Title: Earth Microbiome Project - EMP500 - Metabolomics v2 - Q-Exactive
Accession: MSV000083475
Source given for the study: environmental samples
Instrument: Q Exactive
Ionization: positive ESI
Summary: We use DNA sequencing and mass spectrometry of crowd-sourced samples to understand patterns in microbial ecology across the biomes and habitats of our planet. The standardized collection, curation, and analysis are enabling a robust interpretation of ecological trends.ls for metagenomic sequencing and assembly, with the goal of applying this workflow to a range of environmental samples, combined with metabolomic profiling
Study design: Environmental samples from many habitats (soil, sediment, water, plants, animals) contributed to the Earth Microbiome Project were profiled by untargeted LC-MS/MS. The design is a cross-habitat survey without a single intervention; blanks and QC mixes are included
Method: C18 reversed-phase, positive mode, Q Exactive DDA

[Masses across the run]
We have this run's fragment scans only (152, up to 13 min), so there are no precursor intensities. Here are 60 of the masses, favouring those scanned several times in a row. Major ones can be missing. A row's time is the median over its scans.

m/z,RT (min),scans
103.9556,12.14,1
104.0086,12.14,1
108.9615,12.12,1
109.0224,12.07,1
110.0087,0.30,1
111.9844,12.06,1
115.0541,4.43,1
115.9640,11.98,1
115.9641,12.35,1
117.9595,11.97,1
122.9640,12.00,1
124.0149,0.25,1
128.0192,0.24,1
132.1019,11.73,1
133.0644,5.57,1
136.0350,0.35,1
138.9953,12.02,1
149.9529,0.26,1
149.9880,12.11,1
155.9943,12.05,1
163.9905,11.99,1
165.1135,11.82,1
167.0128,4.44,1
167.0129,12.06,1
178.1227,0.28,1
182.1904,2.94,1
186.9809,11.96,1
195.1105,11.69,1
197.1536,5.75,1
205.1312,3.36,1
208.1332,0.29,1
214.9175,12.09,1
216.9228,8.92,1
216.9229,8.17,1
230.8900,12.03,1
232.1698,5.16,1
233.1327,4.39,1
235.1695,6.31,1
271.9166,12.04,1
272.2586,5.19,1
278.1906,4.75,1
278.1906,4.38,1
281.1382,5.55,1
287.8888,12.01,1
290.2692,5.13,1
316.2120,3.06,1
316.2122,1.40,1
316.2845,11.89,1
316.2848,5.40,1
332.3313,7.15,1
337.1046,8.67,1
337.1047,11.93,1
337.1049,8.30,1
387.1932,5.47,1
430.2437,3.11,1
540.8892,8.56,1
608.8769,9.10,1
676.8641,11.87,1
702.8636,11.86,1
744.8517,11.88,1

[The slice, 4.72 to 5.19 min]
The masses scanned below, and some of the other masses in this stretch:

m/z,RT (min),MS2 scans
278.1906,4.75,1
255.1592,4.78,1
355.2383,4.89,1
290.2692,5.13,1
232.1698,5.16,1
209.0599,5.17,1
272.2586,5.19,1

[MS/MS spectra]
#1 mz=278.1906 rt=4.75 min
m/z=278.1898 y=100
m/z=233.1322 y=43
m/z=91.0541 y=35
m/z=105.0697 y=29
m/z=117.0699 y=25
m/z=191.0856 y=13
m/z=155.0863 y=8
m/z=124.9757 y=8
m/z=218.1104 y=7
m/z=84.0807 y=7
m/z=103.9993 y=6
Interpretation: Ion formula C20H24N+; adduct and structure open. Likely class: Dibenzocycloheptenes.
Peaks:
  278.1898 C20H24N+ precursor
  233.1322 C18H17+ (C2H7N lost)
  191.0856 C15H11+ (C5H13N lost)
  155.0863 C12H11+ (C8H13N lost)
  117.0699 C9H9+ (C11H15N lost)
  105.0697 C8H9+ (C12H15N lost)
  91.0541 C7H7+ (C13H17N lost)
  84.0807 C5H10N+ (C15H14 lost)

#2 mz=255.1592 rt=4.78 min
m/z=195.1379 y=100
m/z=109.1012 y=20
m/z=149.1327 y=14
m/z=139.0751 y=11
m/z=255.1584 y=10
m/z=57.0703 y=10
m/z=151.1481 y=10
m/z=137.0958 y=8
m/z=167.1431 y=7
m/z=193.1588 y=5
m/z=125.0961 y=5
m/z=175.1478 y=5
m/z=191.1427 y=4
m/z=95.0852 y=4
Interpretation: C14H23O4+; most likely C14H22O4 as [M+H]+. No structure assigned.
Peaks:
  255.1584 C14H23O4+ precursor
  195.1379 C12H19O2+ (C2H4O2 lost)
  193.1588 C13H21O+ (CH2O3 lost)
  191.1427 C13H19O+ (CH2O2 + H2O lost)
  175.1478 C13H19+ (CH4O4 lost)
  167.1431 C11H19O+ (C3H4O3 lost)
  151.1481 C11H19+ (C3H4O4 lost)
  149.1327 C11H17+ (C3H6O4 lost)
  139.0751 C8H11O2+ (C6H12O2 lost)
  137.0958 C9H13O+ (C5H10O3 lost)
  125.0961 C8H13O+ (C6H10O3 lost)
  109.1012 C8H13+ (C6H10O4 lost)
  95.0852 C7H11+ (C7H12O4 lost)
  57.0703 C4H9+ (C10H14O4 lost)

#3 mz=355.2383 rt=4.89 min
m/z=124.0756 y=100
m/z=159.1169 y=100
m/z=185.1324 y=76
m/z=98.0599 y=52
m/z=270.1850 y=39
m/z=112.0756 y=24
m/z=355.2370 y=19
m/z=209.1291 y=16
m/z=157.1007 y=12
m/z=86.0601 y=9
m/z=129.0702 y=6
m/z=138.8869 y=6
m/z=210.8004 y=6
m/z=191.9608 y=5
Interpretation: Best ion formula, uncertain: C22H31N2O2+.
Peaks:
  355.2370 C22H31N2O2+ precursor
  270.1850 C18H24NO+ (C4H7NO lost)
  209.1291 C11H17N2O2+ (C11H14 lost)
  185.1324 C14H17+ (C8H14N2O2 lost)
  159.1169 C12H15+ (C10H16N2O2 lost)
  157.1007 C12H13+ (C10H18N2O2 lost)
  129.0702 C10H9+
  124.0756 C7H10NO+
  112.0756 C6H10NO+
  98.0599 C5H8NO+
  86.0601 C4H8NO+

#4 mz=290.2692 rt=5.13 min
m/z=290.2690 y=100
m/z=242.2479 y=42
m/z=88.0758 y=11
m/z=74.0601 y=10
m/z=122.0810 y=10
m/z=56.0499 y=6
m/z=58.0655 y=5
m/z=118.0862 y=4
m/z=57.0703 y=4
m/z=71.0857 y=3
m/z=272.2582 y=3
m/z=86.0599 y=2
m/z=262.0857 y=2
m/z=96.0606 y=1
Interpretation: C16H36NO3+; most likely C16H35NO3 as [M+H]+. No structure assigned.
Peaks:
  290.2690 C16H36NO3+ precursor
  272.2582 C16H34NO2+ (H2O lost)
  242.2479 C15H32NO+ (CH4O2 lost)
  122.0810 C4H12NO3+ (C12H24 lost)
  118.0862 C5H12NO2+ (C11H24O lost)
  88.0758 C4H10NO+
  86.0599 C4H8NO+
  74.0601 C3H8NO+
  71.0857 C5H11+
  58.0655 C3H8N+
  57.0703 C4H9+
  56.0499 C3H6N+
Possible structures for C16H35NO3 [M+H]+ (probability):
  49% N,N-bis(2-hydroxyethyl)dodecan-1-amine oxide, CCCCCCCCCCCC[N+]([O-])(CCO)CCO
  51% not listed

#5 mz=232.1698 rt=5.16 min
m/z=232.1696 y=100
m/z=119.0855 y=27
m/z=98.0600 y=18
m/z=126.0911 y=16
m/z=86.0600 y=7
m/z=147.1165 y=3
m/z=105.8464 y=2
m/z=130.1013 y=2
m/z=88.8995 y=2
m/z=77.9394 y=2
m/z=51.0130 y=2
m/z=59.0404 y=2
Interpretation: C15H22NO+; most likely C15H21NO as [M+H]+. No structure assigned.
Peaks:
  232.1696 C15H22NO+ precursor
  147.1165 C11H15+ (C4H7NO lost)
  126.0911 C7H12NO+ (C8H10 lost)
  119.0855 C9H11+ (C6H11NO lost)
  98.0600 C5H8NO+ (C10H14 lost)
  86.0600 C4H8NO+ (C11H14 lost)

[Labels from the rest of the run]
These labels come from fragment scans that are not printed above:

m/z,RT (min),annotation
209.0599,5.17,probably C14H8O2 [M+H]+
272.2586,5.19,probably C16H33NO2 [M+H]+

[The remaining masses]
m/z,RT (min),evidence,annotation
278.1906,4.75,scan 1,C20H24N+
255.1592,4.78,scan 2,probably C14H22O4 [M+H]+
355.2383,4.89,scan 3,tentatively C22H31N2O2+
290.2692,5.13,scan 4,probably C16H35NO3 [M+H]+
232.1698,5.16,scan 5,probably C15H21NO [M+H]+